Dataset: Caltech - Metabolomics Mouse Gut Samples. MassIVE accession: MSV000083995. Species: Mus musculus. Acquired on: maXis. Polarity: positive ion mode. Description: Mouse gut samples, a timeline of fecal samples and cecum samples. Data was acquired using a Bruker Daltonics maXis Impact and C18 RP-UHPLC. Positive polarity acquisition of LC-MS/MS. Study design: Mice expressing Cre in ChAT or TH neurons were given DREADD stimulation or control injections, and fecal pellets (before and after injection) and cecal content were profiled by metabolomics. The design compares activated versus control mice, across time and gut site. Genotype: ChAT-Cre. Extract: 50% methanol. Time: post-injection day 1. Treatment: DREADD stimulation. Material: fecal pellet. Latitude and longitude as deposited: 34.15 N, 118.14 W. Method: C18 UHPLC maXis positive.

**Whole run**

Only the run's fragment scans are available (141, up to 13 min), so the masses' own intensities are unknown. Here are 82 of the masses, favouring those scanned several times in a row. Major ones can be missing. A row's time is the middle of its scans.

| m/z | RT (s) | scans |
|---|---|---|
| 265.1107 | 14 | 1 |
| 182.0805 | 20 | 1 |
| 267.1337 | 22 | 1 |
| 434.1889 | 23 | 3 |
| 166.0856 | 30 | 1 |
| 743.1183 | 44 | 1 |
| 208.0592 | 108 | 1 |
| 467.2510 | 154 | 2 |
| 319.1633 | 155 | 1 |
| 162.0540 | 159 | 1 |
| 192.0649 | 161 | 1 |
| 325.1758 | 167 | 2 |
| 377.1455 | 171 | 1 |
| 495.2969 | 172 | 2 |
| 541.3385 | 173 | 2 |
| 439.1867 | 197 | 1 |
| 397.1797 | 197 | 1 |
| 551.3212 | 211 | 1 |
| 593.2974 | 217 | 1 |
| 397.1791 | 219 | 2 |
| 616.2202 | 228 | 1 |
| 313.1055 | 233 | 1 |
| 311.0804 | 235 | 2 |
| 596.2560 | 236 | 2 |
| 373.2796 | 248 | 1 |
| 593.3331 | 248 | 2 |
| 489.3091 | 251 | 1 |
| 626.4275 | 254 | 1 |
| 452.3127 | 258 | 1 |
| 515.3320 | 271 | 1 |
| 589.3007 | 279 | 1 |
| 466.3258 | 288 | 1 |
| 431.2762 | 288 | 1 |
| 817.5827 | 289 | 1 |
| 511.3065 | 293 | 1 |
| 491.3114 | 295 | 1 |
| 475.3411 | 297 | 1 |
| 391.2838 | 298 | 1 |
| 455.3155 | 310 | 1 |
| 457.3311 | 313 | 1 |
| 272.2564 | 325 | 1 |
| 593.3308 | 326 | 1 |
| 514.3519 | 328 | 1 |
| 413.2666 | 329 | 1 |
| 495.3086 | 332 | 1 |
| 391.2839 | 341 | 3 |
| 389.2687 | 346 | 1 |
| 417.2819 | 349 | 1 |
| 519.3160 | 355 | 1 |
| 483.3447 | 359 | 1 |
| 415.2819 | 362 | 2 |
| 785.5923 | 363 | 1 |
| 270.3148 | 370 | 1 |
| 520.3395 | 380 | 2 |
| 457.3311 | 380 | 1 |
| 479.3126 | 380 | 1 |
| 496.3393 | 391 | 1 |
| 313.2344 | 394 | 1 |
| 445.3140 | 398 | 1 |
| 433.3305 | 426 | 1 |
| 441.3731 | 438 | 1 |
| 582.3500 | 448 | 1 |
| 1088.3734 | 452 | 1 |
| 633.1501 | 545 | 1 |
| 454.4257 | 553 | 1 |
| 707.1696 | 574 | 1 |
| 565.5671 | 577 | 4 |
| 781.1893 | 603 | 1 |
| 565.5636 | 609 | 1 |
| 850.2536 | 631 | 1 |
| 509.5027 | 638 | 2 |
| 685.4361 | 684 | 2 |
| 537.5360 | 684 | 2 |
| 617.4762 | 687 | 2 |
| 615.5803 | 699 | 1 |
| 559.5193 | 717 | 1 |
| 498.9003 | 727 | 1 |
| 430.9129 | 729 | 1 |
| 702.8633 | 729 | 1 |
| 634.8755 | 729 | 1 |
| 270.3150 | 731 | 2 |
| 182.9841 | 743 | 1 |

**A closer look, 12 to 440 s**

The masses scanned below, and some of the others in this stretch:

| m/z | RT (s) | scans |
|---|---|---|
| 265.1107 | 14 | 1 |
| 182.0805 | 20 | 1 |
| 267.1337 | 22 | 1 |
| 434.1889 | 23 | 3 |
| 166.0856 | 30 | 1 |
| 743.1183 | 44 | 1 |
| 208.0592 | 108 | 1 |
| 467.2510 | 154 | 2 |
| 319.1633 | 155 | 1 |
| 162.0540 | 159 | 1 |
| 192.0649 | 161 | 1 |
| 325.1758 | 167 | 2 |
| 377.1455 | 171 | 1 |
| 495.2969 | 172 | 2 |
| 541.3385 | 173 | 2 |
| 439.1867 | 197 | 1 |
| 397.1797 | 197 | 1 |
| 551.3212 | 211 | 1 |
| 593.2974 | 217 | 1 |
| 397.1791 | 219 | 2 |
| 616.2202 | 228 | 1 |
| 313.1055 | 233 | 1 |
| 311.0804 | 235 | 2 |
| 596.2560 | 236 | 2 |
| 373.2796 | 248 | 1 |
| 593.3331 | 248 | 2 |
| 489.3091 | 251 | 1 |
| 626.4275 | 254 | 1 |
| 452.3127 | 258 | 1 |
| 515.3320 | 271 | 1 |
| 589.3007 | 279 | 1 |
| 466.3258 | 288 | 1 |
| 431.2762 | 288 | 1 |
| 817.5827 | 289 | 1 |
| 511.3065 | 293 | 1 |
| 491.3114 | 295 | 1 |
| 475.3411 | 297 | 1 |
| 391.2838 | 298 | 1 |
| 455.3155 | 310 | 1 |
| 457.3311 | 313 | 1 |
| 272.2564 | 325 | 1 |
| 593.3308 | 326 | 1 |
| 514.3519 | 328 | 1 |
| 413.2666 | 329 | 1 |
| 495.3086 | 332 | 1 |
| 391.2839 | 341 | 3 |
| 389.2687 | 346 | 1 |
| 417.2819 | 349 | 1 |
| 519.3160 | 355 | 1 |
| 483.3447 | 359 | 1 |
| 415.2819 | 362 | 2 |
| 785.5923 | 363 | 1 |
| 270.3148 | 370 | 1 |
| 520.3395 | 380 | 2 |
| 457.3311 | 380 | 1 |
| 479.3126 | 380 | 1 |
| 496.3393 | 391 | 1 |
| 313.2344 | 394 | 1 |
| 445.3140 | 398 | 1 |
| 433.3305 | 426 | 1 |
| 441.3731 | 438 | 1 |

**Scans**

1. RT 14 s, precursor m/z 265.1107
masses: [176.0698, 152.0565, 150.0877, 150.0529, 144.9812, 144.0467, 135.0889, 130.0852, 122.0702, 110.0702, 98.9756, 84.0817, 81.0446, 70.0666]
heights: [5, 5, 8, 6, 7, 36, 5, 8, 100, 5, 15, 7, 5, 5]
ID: Ion formula probably C12H17N4OS+. Estimated probability 0.77. Likely class: Diazines.
Peak formulas, by exact mass: 144.0467 C6H10NOS+ (C6H7N3 lost); 122.0702 C6H8N3+ (C6H9NOS lost); 110.0702 C5H8N3+ (C7H9NOS lost); 81.0446 C4H5N2+ (C8H12N2OS lost)

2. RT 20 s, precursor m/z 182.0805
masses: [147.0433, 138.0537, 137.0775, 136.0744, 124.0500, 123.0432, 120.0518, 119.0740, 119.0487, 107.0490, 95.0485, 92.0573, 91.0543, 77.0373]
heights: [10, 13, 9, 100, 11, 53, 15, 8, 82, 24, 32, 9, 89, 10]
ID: Putatively Tyrosine (C9H11NO3, [M+H]+): NC(Cc1ccc(O)cc1)C(=O)O. Belongs to Organic acids and derivatives / Carboxylic acids and derivatives.
Peak formulas, by exact mass: 136.0744 C8H10NO+ tyrosine immonium; 123.0432 C7H7O2+ (C2H5NO lost); 119.0487 C8H7O+ (CH5NO2 lost); 107.0490 C7H7O+ hydroxybenzyl; 95.0485 C6H7O+ (C3H5NO2 lost); 91.0543 C7H7+ benzyl/tropylium; 77.0373 C6H5+ phenyl

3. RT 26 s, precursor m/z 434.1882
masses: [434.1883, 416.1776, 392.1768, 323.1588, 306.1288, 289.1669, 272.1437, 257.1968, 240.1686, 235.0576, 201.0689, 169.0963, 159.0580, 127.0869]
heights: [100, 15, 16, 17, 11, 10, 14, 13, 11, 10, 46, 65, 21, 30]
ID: Likely formula C17H31N5O4S2 ([M+H]+, ion C17H32N5O4S2+). Estimated probability 0.84. Likely class: Carboxylic acids and derivatives.
Peak formulas, by exact mass: 434.1883 C17H32N5O4S2+ (precursor); 416.1776 C17H30N5O3S2+ (H2O lost); 392.1768 C15H30N5O3S2+ (C2H2O lost); 306.1288 C12H24N3O2S2+ (C5H8N2O2 lost); 289.1669 C12H25N4O2S+ (C5H7NO2S lost); 257.1968 C12H25N4O2+ (C5H7NO2S2 lost); 240.1686 C12H22N3O2+ (C5H10N2O2S2 lost); 169.0963 C8H13N2O2+; 159.0580 C6H11N2OS+; 127.0869 C6H11N2O+

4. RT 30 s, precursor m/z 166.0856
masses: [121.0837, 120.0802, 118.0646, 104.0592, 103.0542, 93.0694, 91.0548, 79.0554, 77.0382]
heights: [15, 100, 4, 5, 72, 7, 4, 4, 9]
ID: C9H11NO2, seen as [M+H]+. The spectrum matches Phenylalanine, NC(Cc1ccccc1)C(=O)O (MSI level 2). Class: Organic acids and derivatives / Carboxylic acids and derivatives.
Peak formulas, by exact mass: 120.0802 C8H10N+ phenylalanine immonium; 103.0542 C8H7+ (CH5NO2 lost); 93.0694 C7H9+ (C2H3NO2 lost); 91.0548 C7H7+ benzyl/tropylium

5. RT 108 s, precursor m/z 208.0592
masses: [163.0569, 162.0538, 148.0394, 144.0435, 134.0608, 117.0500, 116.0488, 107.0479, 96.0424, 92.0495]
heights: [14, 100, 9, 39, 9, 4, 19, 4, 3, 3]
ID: Likely formula C10H9NO4 ([M+H]+, ion C10H10NO4+). Estimated probability 1.00. Likely class: Indoles and derivatives.
Peak formulas, by exact mass: 162.0538 C9H8NO2+ (CH2O2 lost); 148.0394 C8H6NO2+ (C2H4O2 lost); 144.0435 C9H6NO+ (CH2O2 + H2O lost); 116.0488 C8H6N+ (C2H4O4 lost)
Structure candidates for C10H9NO4 [M+H]+, most likely first: 2-(7-hydroxy-2-oxo-1,3-dihydroindol-3-yl)acetic acid, O=C(O)CC1C(=O)Nc2c(O)cccc21, p=0.14; 2-(6-hydroxy-2-oxo-1,3-dihydroindol-3-yl)acetic acid, O=C(O)CC1C(=O)Nc2cc(O)ccc21, p=0.05; 2-(5-hydroxy-2-oxo-1,3-dihydroindol-3-yl)acetic acid, O=C(O)CC1C(=O)Nc2ccc(O)cc21 (in silico), p=0.03; something else, p=0.78

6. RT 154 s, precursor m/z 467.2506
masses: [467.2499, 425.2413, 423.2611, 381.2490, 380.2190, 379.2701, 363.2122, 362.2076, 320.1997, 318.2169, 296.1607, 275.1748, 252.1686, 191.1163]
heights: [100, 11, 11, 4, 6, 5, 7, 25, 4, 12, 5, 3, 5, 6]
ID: Ion formula probably C22H35N4O7+. Estimated probability 0.58.
Peak formulas, by exact mass: 467.2499 C22H35N4O7+ (precursor); 381.2490 C19H33N4O4+ (C3H2O3 lost); 379.2701 C20H35N4O3+ (C2O4 lost); 320.1997 C20H24N4+•; 318.2169 C18H28N3O2+ (C4H7NO5 lost); 275.1748 C16H23N2O2+ (C6H12N2O5 lost); 252.1686 C13H22N3O2+; 191.1163 C11H15N2O+
Structure candidates for C22H34N4O7 [M+H]+, most likely first: CC(=O)NC(CCCCN=c1ccn(CCCCC(NC(C)=O)C(=O)O)c(C)c1O)C(=O)O, p=0.23; something else, p=0.77

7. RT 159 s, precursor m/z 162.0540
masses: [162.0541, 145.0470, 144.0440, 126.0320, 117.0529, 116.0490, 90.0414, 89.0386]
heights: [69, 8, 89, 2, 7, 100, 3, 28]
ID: Likely formula C9H7NO2 ([M+H]+, ion C9H8NO2+). Estimated probability 0.99.
Peak formulas, by exact mass: 162.0541 C9H8NO2+ (precursor); 144.0440 C9H6NO+ (H2O lost); 116.0490 C8H6N+ (CH2O2 lost); 89.0386 C7H5+ (C2H3NO2 lost)
Structure candidates for C9H7NO2 [M+H]+, most likely first: 2,4-Quinolinediol, Oc1cc(O)c2ccccc2n1, p=0.21; 2,8-Quinolinediol, O=c1ccc2cccc(O)c2[nH]1, p=0.06; quinoline-2,6-diol, Oc1ccc2nc(O)ccc2c1, p=0.04; 7-hydroxy-1H-quinolin-2-one, O=c1ccc2ccc(O)cc2[nH]1, p=0.04; something else, p=0.65

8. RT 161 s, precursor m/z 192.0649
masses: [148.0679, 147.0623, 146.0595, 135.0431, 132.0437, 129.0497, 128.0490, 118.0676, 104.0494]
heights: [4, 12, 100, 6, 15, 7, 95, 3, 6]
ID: Neutral formula C10H9NO3 ([M+H]+); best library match (2-oxo-2,3-dihydro-1H-indol-3-yl)acetic acid, SMILES c12ccccc1C(CC(=O)O)C(O)=N2. Belongs to Indoles and derivatives.
Peak formulas, by exact mass: 146.0595 C9H8NO+ (CH2O2 lost); 132.0437 C8H6NO+ (C2H4O2 lost); 128.0490 C9H6N+ (CH2O2 + H2O lost); 104.0494 C7H6N+ (C3H4O3 lost)

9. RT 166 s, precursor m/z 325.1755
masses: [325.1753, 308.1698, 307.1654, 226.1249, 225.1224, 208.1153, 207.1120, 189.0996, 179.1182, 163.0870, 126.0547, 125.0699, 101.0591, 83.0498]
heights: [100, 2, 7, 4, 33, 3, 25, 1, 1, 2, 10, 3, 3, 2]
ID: Ion formula probably C16H25N2O5+. This spectrum alone may not be enough to confirm it. Estimated probability 0.64.
Peak formulas, by exact mass: 325.1753 C16H25N2O5+ (precursor); 307.1654 C16H23N2O4+ (H2O lost); 225.1224 C11H17N2O3+ (C5H8O2 lost); 207.1120 C11H15N2O2+ (C5H10O3 lost); 179.1182 C10H15N2O+ (C6H10O4 lost); 126.0547 C6H8NO2+ (C10H17NO3 lost); 125.0699 C6H9N2O+; 101.0591 C5H9O2+

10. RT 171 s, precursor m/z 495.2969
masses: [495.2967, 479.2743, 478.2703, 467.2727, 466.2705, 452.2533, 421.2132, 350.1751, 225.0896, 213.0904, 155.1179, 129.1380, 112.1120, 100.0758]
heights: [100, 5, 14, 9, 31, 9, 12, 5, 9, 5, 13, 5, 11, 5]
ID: Likely formula C28H38N4O4 ([M+H]+, ion C28H39N4O4+). Estimated probability 0.77. Likely class: Macrolactams.
Peak formulas, by exact mass: 495.2967 C28H39N4O4+ (precursor); 478.2703 C28H36N3O4+ (NH3 lost); 466.2705 C27H36N3O4+ (CH3N lost); 452.2533 C26H34N3O4+ (C2H5N lost); 350.1751 C22H24NO3+ (C6H15N3O lost); 225.0896 C15H13O2+; 213.0904 C14H13O2+; 155.1179 C8H15N2O+; 129.1380 C7H17N2+; 112.1120 C7H14N+; 100.0758 C5H10NO+
Structure candidates for C28H38N4O4 [M+H]+, most likely first: O=C1CC2NCCCNCCCCN(CCCN1)C(=O)CCc1ccc(O)c(c1)Oc1ccc2cc1 (in silico), p=0.17; something else, p=0.83

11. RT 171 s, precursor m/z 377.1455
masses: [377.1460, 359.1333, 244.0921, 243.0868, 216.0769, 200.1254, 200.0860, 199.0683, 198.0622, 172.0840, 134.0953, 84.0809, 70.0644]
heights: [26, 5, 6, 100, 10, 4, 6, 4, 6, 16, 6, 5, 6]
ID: Riboflavin, C17H20N4O6, [M+H]+, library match (level 2). SMILES Cc1cc2nc3c(=O)[nH]c(=O)nc-3n(CC(O)C(O)C(O)CO)c2cc1C Stereochemistry is not determined. Class: Organoheterocyclic compounds / Pteridines and derivatives.
Peak formulas, by exact mass: 377.1460 C17H21N4O6+ (precursor); 359.1333 C17H19N4O5+ (H2O lost); 243.0868 C12H11N4O2+ (C5H10O4 lost); 200.0860 C4H14N3O6+ (C13H7N lost)

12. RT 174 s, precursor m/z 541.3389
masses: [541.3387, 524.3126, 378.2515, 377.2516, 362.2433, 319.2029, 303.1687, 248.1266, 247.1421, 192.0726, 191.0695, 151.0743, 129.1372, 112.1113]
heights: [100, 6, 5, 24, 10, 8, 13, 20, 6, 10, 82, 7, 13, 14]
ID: Likely formula C30H44N4O5 ([M+H]+, ion C30H45N4O5+). Estimated probability 0.88.
Peak formulas, by exact mass: 541.3387 C30H45N4O5+ (precursor); 524.3126 C30H42N3O5+ (NH3 lost); 378.2515 C24H32N3O+ (C6H13NO4 lost); 377.2516 C20H33N4O3+ (C10H12O2 lost); 362.2433 C20H32N3O3+ (C10H13NO2 lost); 303.1687 C17H23N2O3+; 248.1266 C14H18NO3+; 247.1421 C14H19N2O2+; 191.0695 C11H11O3+; 151.0743 C9H11O2+; 129.1372 C7H17N2+; 112.1113 C7H14N+

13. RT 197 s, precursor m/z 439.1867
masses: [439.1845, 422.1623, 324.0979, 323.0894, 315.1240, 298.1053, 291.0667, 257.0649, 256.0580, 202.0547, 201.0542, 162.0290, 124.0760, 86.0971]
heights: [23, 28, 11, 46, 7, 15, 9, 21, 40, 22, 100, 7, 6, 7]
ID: Likely formula C24H26N2O6 ([M+H]+, ion C24H27N2O6+). Estimated probability 0.84.
Peak formulas, by exact mass: 439.1845 C24H27N2O6+ (precursor); 324.0979 C19H16O5+•; 323.0894 C19H15O5+ (C5H12N2O lost); 298.1053 C17H16NO4+ (C7H11NO2 lost); 201.0542 C12H9O3+; 124.0760 C7H10NO+; 86.0971 C5H12N+

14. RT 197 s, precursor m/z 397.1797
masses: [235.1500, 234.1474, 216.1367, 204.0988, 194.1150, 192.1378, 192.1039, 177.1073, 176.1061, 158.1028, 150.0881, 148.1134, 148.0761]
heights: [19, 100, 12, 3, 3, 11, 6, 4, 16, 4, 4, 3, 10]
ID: Ion formula probably C19H29N2O5S+. Estimated probability 0.81. Likely class: Carboxylic acids and derivatives.
Peak formulas, by exact mass: 234.1474 C14H20NO2+ (C5H9NO3S lost); 216.1367 C14H18NO+ (C5H11NO4S lost); 192.1378 C12H18NO+; 192.1039 C8H18NO2S+; 176.1061 C11H14NO+

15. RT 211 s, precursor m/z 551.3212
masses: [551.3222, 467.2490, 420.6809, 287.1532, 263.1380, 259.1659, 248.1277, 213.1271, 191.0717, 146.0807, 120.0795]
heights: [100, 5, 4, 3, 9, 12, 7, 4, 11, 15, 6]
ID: Likely formula C31H42N4O5 ([M+H]+, ion C31H43N4O5+). A better scan would help confirm this. Estimated probability 0.76.
Peak formulas, by exact mass: 551.3222 C31H43N4O5+ (precursor); 287.1532 C20H19N2+; 263.1380 C14H19N2O3+; 259.1659 C15H21N3O+•; 248.1277 C14H18NO3+; 213.1271 C15H17O+; 191.0717 C14H9N+•; 146.0807 C6H12NO3+; 120.0795 C8H10N+
Structure candidates for C31H42N4O5 [M+H]+, most likely first: COc1ccc(C=CC(=O)N2CCCCN(C=O)CCCNC(c3ccccc3)CC(=O)NCCC2)cc1OC (in silico), p=0.12; something else, p=0.88

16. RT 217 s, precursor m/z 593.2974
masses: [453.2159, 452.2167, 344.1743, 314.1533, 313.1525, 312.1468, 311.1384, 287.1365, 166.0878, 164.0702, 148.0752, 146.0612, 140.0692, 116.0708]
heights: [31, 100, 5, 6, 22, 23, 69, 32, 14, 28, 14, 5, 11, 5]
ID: Likely formula C32H40N4O7 ([M+H]+, ion C32H41N4O7+). Estimated probability 0.87. Likely class: Tetrapyrroles and derivatives.
Peak formulas, by exact mass: 453.2159 C29H29N2O3+; 452.2167 C25H30N3O5+ (C7H11NO2 lost); 344.1743 C22H22N3O+; 313.1525 C18H21N2O3+; 312.1468 C21H18N3+; 311.1384 C18H19N2O3+; 287.1365 C16H19N2O3+; 164.0702 C9H10NO2+; 148.0752 C9H10NO+; 140.0692 C7H10NO2+; 116.0708 C5H10NO2+

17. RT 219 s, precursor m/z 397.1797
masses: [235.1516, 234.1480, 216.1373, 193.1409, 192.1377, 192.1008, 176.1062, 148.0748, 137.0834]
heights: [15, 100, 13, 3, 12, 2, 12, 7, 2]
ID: Ion formula probably C19H29N2O5S+. Estimated probability 0.56.
Peak formulas, by exact mass: 234.1480 C14H20NO2+ (C5H9NO3S lost); 216.1373 C14H18NO+ (C5H11NO4S lost); 192.1377 C12H18NO+; 176.1062 C11H14NO+; 148.0748 C9H10NO+

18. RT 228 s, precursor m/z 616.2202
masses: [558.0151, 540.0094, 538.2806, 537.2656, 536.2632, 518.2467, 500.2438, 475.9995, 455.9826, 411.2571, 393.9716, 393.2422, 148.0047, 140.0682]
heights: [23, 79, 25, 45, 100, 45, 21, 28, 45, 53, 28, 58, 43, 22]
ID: Likely formula C26H43NO10S2 ([M+Na]+, ion C26H43NNaO10S2+). Estimated probability 0.89. Likely class: Steroids and steroid derivatives. A better scan would help confirm this.
Peak formulas, by exact mass: 536.2632 C26H43NNaO7S+ (SO3 lost); 393.2422 C21H38NaO3S+; 140.0682 C5H11NNaO2+

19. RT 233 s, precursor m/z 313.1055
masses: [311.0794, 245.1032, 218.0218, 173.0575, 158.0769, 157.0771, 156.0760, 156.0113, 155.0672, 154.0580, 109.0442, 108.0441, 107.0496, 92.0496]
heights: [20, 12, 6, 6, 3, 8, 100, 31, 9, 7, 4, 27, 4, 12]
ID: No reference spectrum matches. Formula: undetermined. By mass alone: 156.0760 C6H10N3O2+, 108.0441 C6H6NO+, 92.0496 C6H6N+.

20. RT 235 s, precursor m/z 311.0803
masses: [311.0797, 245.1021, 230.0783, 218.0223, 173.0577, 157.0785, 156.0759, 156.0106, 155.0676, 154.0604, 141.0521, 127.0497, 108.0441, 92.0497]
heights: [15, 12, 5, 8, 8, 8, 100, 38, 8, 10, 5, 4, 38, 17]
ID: [M+H]+ of C12H14N4O4S, probably Sulfadimethoxine, COc1cc(NS(=O)(=O)c2ccc(N)cc2)nc(OC)n1. Estimated probability 0.79. Likely class: Benzene and substituted derivatives.
Peak formulas, by exact mass: 311.0797 C12H15N4O4S+ (precursor); 245.1021 C12H13N4O2+ (H2O2S lost); 218.0223 C6H8N3O4S+ (C6H7N lost); 156.0759 C6H10N3O2+ (C6H5NO2S lost); 156.0106 C6H6NO2S+ (C6H9N3O2 lost); 154.0604 C6H8N3O2+ (C6H7NO2S lost); 108.0441 C6H6NO+; 92.0497 C6H6N+
Structure candidates for C12H14N4O4S [M+H]+, most likely first: Sulfadimethoxine, COc1cc(NS(=O)(=O)c2ccc(N)cc2)nc(OC)n1, p=0.79; sulphamoprine, COc1cc(OC)nc(NS(=O)(=O)c2ccc(N)cc2)n1, p=0.09; Sulfadoxine, COc1ncnc(NS(=O)(=O)c2ccc(N)cc2)c1OC, p=0.05; something else, p=0.07

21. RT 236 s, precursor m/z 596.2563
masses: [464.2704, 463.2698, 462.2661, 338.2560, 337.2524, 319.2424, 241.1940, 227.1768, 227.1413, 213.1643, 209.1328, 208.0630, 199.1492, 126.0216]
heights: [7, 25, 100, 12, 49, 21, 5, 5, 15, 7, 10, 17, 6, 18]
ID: Tentatively 3-Sulfocholyltaurine, CC(CCC(=O)NCCS(=O)(=O)O)C1CCC2C3C(O)CC4CC(OS(=O)(=O)O)CCC4(C)C3CC(O)C12C or a related isomer (C26H45NO10S2, [M+H]+). Estimated probability 0.53. Likely class: Steroids and steroid derivatives.
Peak formulas, by exact mass: 462.2661 C22H40NO9+ (C4H6OS2 lost); 337.2524 C24H33O+; 319.2424 C24H31+; 241.1940 C18H25+; 227.1413 C16H19O+; 208.0630 C7H14NO4S+; 126.0216 C2H8NO3S+
Structure candidates for C26H45NO10S2 [M+H]+, most likely first: 3-Sulfocholyltaurine, CC(CCC(=O)NCCS(=O)(=O)O)C1CCC2C3C(O)CC4CC(OS(=O)(=O)O)CCC4(C)C3CC(O)C12C, p=0.40; CC(CCC(=O)NCCS(=O)(=O)O)C1CCC2C3C(OS(=O)(=O)O)CC4CC(O)CCC4(C)C3CC(O)C12C, p=0.13; CC(CCC(=O)NCCS(=O)(=O)O)C1CCC2C3C(OS(=O)(=O)O)C(O)C4CC(O)CCC4(C)C3CCC12C, p=0.06; something else, p=0.41

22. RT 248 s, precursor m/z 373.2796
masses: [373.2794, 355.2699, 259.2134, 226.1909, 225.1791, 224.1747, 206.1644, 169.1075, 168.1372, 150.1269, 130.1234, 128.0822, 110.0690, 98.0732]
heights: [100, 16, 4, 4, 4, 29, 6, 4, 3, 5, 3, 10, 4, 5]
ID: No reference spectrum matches. Candidate ion formulas, none certain: C18H37N4O4+, score 0.21. By mass alone: 169.1075 C7H13N4O+, 150.1269 C10H16N+.

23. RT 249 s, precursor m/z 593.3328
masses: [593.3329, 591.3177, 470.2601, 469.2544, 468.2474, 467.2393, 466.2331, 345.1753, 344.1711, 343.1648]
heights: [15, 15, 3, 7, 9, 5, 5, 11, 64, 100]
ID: Likely formula C33H44N4O6 ([M+H]+, ion C33H45N4O6+). Estimated probability 0.88. Likely class: Tetrapyrroles and derivatives.
Peak formulas, by exact mass: 593.3329 C33H45N4O6+ (precursor); 468.2474 C26H34N3O5+ (C7H11NO lost); 466.2331 C26H32N3O5+ (C7H13NO lost); 344.1711 C19H24N2O4+•; 343.1648 C19H23N2O4+
Structure candidates for C33H44N4O6 [M+H]+, most likely first: CCC1=C(C)C(=O)NC1CC1=NC(=Cc2[nH]c(CC3NC(=O)C(CC)C3C)c(C)c2CCC(=O)O)C(CCC(=O)O)=C1C (in silico), p=0.12; CCC=C(C)C(Cc1[nH]c(C=C2N=C(CC3NC(=O)C(C)=C3CC)C(C)=C2CCC(=O)O)c(CCC(=O)O)c1C)NC=O, p=0.04; something else, p=0.84

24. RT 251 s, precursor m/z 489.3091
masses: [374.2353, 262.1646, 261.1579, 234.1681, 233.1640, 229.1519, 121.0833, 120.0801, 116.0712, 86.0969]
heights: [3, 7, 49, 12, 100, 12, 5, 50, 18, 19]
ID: Likely formula C26H40N4O5 ([M+H]+, ion C26H41N4O5+). Estimated probability 1.00. Likely class: Polypeptides.
Peak formulas, by exact mass: 262.1646 C12H24NO5+; 261.1579 C15H21N2O2+; 233.1640 C14H21N2O+; 120.0801 C8H10N+; 86.0969 C5H12N+

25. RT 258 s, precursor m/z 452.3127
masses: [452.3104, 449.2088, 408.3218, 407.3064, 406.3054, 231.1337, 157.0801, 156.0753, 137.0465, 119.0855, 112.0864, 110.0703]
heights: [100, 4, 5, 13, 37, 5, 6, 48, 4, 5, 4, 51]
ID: Likely formula C24H41N3O5 ([M+H]+, ion C24H42N3O5+). Estimated probability 0.94. Likely class: Carboxylic acids and derivatives.
Peak formulas, by exact mass: 452.3104 C24H42N3O5+ (precursor); 408.3218 C23H42N3O3+ (CO2 lost); 406.3054 C23H40N3O3+ (CH2O2 lost); 231.1337 C10H19N2O4+; 156.0753 C6H10N3O2+; 119.0855 C9H11+; 112.0864 C5H10N3+; 110.0703 C5H8N3+
Structure candidates for C24H41N3O5 [M+H]+, most likely first: O=C(O)CCCCCCCCCCCCCCCCC(=O)NC(Cc1cnc[nH]1)C(=O)O (in silico), p=0.12; O=C(CCCCCCCC1OC1CCCCCCCCO)NC(Cc1cnc[nH]1)C(=O)O (in silico), p=0.04; something else, p=0.84

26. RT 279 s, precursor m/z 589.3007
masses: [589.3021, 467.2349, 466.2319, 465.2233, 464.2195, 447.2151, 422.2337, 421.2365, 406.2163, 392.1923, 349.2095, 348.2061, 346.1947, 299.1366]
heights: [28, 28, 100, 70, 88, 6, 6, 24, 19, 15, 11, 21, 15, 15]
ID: Likely formula C33H40N4O6 ([M+H]+, ion C33H41N4O6+). Estimated probability 0.87. Likely class: Tetrapyrroles and derivatives.
Peak formulas, by exact mass: 589.3021 C33H41N4O6+ (precursor); 466.2319 C26H32N3O5+ (C7H9NO lost); 464.2195 C31H30NO3+; 447.2151 C28H31O5+ (C5H10N4O lost); 406.2163 C29H28NO+ (C4H13N3O5 lost); 392.1923 C20H28N2O6+•; 349.2095 C19H29N2O4+; 348.2061 C22H26N3O+; 346.1947 C15H28N3O6+; 299.1366 C17H19N2O3+
Structure candidates for C33H40N4O6 [M+H]+, most likely first: CC=C1C(=CC2=NC(=Cc3[nH]c(CC4NC(=O)C(CC)=C4C)c(C)c3CCC(=O)O)C(CCC(=O)O)=C2C)NC(=O)C1C (in silico), p=0.13; something else, p=0.87

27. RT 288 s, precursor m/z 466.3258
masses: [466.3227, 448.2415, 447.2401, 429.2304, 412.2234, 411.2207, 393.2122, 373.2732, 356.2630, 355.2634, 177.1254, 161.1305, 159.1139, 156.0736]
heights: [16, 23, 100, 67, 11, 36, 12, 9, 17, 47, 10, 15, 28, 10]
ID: The ion is C25H44N3O5+. A better scan would help confirm this. Much of the strong signal is not assigned to this ion.

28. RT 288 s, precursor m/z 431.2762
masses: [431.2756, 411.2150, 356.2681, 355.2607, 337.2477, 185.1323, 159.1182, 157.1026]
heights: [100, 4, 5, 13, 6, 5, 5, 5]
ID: The ion is C24H40NaO5+. Estimated probability 0.99.
Peak formulas, by exact mass: 431.2756 C24H40NaO5+ (precursor); 337.2477 C22H34NaO+ (C2H6O4 lost); 185.1323 C14H17+

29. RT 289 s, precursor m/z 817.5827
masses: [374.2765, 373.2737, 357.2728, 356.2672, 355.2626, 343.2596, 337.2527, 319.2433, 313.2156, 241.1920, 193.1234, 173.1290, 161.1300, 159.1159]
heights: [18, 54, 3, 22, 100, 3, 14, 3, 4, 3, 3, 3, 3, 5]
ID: The ion is C48H81O10+. Estimated probability 1.00. Likely class: Steroids and steroid derivatives.
Peak formulas, by exact mass: 373.2737 C24H37O3+; 355.2626 C24H35O2+; 337.2527 C24H33O+; 159.1159 C12H15+

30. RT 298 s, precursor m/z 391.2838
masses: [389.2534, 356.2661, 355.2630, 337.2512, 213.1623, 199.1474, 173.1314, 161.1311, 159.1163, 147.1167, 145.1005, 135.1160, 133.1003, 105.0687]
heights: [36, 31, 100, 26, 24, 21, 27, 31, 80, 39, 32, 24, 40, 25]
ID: Likely formula C24H38O4 ([M+H]+, ion C24H39O4+). Estimated probability 0.80. Likely class: Steroids and steroid derivatives.
Peak formulas, by exact mass: 355.2630 C24H35O2+ (2 H2O lost); 337.2512 C24H33O+ (3 H2O lost); 213.1623 C16H21+ (C8H18O4 lost); 199.1474 C15H19+ (C9H20O4 lost); 173.1314 C13H17+; 161.1311 C12H17+; 159.1163 C12H15+; 147.1167 C11H15+; 145.1005 C11H13+; 135.1160 C10H15+; 133.1003 C10H13+; 105.0687 C8H9+
Structure candidates, most likely first: CC(CCC(=O)O)C1CCC2C3CC(=O)C4CC(O)CCC4(C)C3CCC12C as [M+H]+, p=0.16; 3beta,7beta-Dihydroxychol-5-en-24-oic Acid, CC(CCC(=O)O)C1CCC2C3C(O)C=C4CC(O)CCC4(C)C3CCC12C as [M+H]+, p=0.06; Muricholic acid, CC(CCC(=O)O)C1CCC2C3C(O)C(O)C4CC(O)CCC4(C)C3CCC12C as [M+H-H2O]+, p=0.04; 12alpha-hydroxy-3-oxo-5beta-cholan-24-oate, CC(CCC(=O)O)C1CCC2C3CCC4CC(=O)CCC4(C)C3CC(O)C12C as [M+H]+, p=0.04; something else, p=0.70

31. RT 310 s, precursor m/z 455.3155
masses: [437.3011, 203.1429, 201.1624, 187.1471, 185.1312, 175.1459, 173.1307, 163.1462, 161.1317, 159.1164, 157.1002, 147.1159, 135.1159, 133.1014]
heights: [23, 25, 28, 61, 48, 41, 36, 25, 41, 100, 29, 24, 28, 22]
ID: The ion is C29H43O4+. Estimated probability 0.99.
Peak formulas, by exact mass: 437.3011 C29H41O3+ (H2O lost); 203.1429 C14H19O+; 201.1624 C15H21+; 187.1471 C14H19+; 185.1312 C14H17+; 161.1317 C12H17+; 159.1164 C12H15+; 157.1002 C12H13+; 147.1159 C11H15+; 135.1159 C10H15+; 133.1014 C10H13+

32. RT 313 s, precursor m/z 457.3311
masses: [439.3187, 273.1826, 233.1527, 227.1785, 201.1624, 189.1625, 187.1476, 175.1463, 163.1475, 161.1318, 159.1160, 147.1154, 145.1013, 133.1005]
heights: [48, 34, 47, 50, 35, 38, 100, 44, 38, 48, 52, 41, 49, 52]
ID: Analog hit: a known compound | CC(CCC(=O)O)C1CCC2C3C(O)C(C)C4CC(O)CCC4(C)C3CC(O)C12C | [M+H-2H2O]+ | delta +70.0419 | +C4H6O. That gives C29H45O4+. Treat the relationship as a lead only.
Peak formulas, by exact mass: 439.3187 C29H43O3+ (H2O lost); 227.1785 C17H23+; 201.1624 C15H21+; 189.1625 C14H21+; 187.1476 C14H19+; 161.1318 C12H17+; 159.1160 C12H15+; 147.1154 C11H15+; 145.1013 C11H13+; 133.1005 C10H13+

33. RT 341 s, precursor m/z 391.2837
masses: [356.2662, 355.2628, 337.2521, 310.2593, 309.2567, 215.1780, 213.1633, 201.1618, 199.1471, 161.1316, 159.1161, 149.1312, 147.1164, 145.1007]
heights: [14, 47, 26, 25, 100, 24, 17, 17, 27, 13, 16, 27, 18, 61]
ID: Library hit: 12-Ketolithocholic acid; C24H38O4; [M+H]+; CC(CCC(=O)O)C1CCC2C3CCC4CC(O)CCC4(C)C3CC(=O)C12C. Compound class: Steroids and steroid derivatives.
Peak formulas, by exact mass: 355.2628 C24H35O2+ (2 H2O lost); 337.2521 C24H33O+ (3 H2O lost); 309.2567 C23H33+; 215.1780 C16H23+ (C8H16O4 lost); 213.1633 C16H21+ (C8H18O4 lost); 199.1471 C15H19+ (C9H20O4 lost); 161.1316 C12H17+; 159.1161 C12H15+; 149.1312 C11H17+; 147.1164 C11H15+; 145.1007 C11H13+

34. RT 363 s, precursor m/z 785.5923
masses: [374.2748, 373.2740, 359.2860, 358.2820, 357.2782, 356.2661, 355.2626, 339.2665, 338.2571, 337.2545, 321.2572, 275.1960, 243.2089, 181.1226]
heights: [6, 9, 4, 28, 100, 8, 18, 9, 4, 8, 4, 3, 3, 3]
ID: The ion is C48H81O8+. Estimated probability 1.00. Likely class: Steroids and steroid derivatives.
Peak formulas, by exact mass: 373.2740 C24H37O3+; 357.2782 C24H37O2+; 355.2626 C24H35O2+; 339.2665 C24H35O+

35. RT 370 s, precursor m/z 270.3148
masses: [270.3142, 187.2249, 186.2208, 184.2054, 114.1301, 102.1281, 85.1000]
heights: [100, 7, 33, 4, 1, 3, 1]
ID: The ion is C18H40N+. Estimated probability 1.00. Likely class: Organonitrogen compounds.
Peak formulas, by exact mass: 270.3142 C18H40N+ (precursor); 186.2208 C12H28N+ (C6H12 lost); 184.2054 C12H26N+ (C6H14 lost); 102.1281 C6H16N+ (C12H24 lost)

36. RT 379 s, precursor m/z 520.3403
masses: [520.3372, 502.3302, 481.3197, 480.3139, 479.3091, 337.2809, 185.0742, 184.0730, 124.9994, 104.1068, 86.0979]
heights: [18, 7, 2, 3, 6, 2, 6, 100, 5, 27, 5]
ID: Fragments are those of a lysophosphatidylcholine. Mass fits LPC 18:2, C26H50NO7P, as [M+H]+.
Peak formulas, by exact mass: 520.3372 C26H51NO7P+ (precursor); 479.3091 C24H48O7P+ (C2H3N lost); 184.0730 C5H15NO4P+; 124.9994 C2H6O4P+; 104.1068 C5H14NO+

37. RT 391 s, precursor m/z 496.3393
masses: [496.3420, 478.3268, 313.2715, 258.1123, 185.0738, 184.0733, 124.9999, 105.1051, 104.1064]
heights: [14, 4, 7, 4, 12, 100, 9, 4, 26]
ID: LPC 16:0, C24H50NO7P, [M+H]+; lysophosphatidylcholine by its class-specific fragments. Branching and the place of the chain on the backbone are not determined.
Peak formulas, by exact mass: 496.3420 C24H51NO7P+ (precursor); 313.2715 C19H37O3+ (C5H14NO4P lost); 184.0733 C5H15NO4P+; 124.9999 C2H6O4P+; 104.1064 C5H14NO+

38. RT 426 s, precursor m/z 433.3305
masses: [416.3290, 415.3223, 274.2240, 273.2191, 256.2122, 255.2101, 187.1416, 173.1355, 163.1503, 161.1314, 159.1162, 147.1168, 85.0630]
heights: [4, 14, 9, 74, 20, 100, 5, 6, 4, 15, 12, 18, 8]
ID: The ion is C27H45O4+. Estimated probability 1.00.
Peak formulas, by exact mass: 273.2191 C19H29O+ (C8H16O3 lost); 255.2101 C19H27+ (C8H18O4 lost); 161.1314 C12H17+; 159.1162 C12H15+; 147.1168 C11H15+

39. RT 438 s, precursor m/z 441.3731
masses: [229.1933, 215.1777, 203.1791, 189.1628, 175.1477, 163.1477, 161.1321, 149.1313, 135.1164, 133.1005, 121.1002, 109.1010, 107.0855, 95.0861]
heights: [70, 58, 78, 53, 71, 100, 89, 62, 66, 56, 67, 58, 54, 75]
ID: Level 2: Soyaspongenol C | C30H48O2 | [M+H]+ | CC12CCC3(C)C=CC(C)(C)CC3C1=CCC1C3(C)CCC(O)C(C)(CO)C3CCC12C No standard was run, so an isomer is possible. Class: Lipids and lipid-like molecules / Prenol lipids.
Peak formulas, by exact mass: 229.1933 C17H25+; 215.1777 C16H23+; 203.1791 C15H23+; 189.1628 C14H21+; 175.1477 C13H19+; 163.1477 C12H19+; 161.1321 C12H17+; 149.1313 C11H17+; 135.1164 C10H15+; 133.1005 C10H13+; 121.1002 C9H13+; 109.1010 C8H13+; 107.0855 C8H11+; 95.0861 C7H11+

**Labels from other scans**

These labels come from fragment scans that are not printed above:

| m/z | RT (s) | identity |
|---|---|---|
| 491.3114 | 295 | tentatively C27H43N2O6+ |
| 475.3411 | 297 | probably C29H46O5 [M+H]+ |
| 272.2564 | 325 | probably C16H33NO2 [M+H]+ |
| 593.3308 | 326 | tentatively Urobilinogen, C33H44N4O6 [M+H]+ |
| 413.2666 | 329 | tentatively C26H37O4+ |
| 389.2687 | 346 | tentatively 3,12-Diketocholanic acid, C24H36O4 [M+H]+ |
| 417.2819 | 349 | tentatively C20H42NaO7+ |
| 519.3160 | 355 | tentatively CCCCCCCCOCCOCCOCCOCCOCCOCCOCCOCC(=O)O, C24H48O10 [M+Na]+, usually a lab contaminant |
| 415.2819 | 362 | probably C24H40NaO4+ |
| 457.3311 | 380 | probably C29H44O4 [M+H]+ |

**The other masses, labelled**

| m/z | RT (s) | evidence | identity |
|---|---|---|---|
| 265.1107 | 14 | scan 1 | tentatively C12H17N4OS+ |
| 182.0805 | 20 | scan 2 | putatively Tyrosine, C9H11NO3 [M+H]+ |
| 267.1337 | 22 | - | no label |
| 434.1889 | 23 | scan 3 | probably C17H31N5O4S2 [M+H]+ |
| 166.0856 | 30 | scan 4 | putatively Phenylalanine, C9H11NO2 [M+H]+ |
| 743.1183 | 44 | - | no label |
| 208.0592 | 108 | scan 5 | probably C10H9NO4 [M+H]+ |
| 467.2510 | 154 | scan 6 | tentatively C22H35N4O7+ |
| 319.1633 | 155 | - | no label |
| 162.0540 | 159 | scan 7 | probably C9H7NO2 [M+H]+ |
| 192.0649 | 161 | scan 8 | putatively (2-oxo-2,3-dihydro-1H-indol-3-yl)acetic acid, C10H9NO3 [M+H]+ |
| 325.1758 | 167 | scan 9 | tentatively C16H25N2O5+ |
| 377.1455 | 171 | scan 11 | putatively Riboflavin, C17H20N4O6 [M+H]+ |
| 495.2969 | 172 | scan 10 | probably C28H38N4O4 [M+H]+ |
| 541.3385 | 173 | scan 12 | probably C30H44N4O5 [M+H]+ |
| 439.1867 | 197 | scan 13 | probably C24H26N2O6 [M+H]+ |
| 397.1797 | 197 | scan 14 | tentatively C19H29N2O5S+ |
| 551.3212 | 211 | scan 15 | probably C31H42N4O5 [M+H]+ |
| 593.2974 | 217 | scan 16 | probably C32H40N4O7 [M+H]+ |
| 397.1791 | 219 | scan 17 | tentatively C19H29N2O5S+ |
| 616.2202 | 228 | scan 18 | probably C26H43NO10S2 [M+Na]+ |
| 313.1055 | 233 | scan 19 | no label |
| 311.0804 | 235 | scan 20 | likely Sulfadimethoxine, C12H14N4O4S [M+H]+, often an added standard |
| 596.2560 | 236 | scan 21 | tentatively 3-Sulfocholyltaurine or an isomer, C26H45NO10S2 [M+H]+ |
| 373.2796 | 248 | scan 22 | no label |
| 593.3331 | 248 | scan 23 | probably C33H44N4O6 [M+H]+ |
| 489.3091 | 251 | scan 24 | probably C26H40N4O5 [M+H]+ |
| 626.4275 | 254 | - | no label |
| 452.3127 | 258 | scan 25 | probably C24H41N3O5 [M+H]+ |
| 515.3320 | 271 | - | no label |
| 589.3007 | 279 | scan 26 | probably C33H40N4O6 [M+H]+ |
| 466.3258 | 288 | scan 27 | probably C25H44N3O5+ (the spectrum may be mixed) |
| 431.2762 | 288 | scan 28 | C24H40NaO5+ |
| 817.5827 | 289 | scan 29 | C48H81O10+ |
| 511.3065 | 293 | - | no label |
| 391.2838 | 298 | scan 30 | probably C24H38O4 [M+H]+ |
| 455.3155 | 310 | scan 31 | C29H43O4+ |
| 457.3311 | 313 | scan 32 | C29H45O4+ |
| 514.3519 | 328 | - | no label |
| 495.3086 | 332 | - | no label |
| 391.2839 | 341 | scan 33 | putatively 12-Ketolithocholic acid, C24H38O4 [M+H]+ |
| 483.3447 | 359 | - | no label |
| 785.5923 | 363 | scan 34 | C48H81O8+ |
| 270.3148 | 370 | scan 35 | C18H40N+ |
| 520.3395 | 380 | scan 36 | LPC 18:2, C26H50NO7P [M+H]+ |
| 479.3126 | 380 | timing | probably [M+Na]+ of the molecule that gives 457.3311 (C29H44O4) |
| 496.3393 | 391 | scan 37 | LPC 16:0, C24H50NO7P [M+H]+ |
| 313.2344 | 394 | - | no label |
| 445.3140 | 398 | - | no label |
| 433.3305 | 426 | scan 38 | C27H45O4+ |
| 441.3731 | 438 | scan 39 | putatively Soyaspongenol C, C30H48O2 [M+H]+ |

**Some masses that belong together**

- At 380 s, 2 masses probably come from one molecule, C29H44O4: 457.3311 [M+H]+ and 479.3126 [M+Na]+.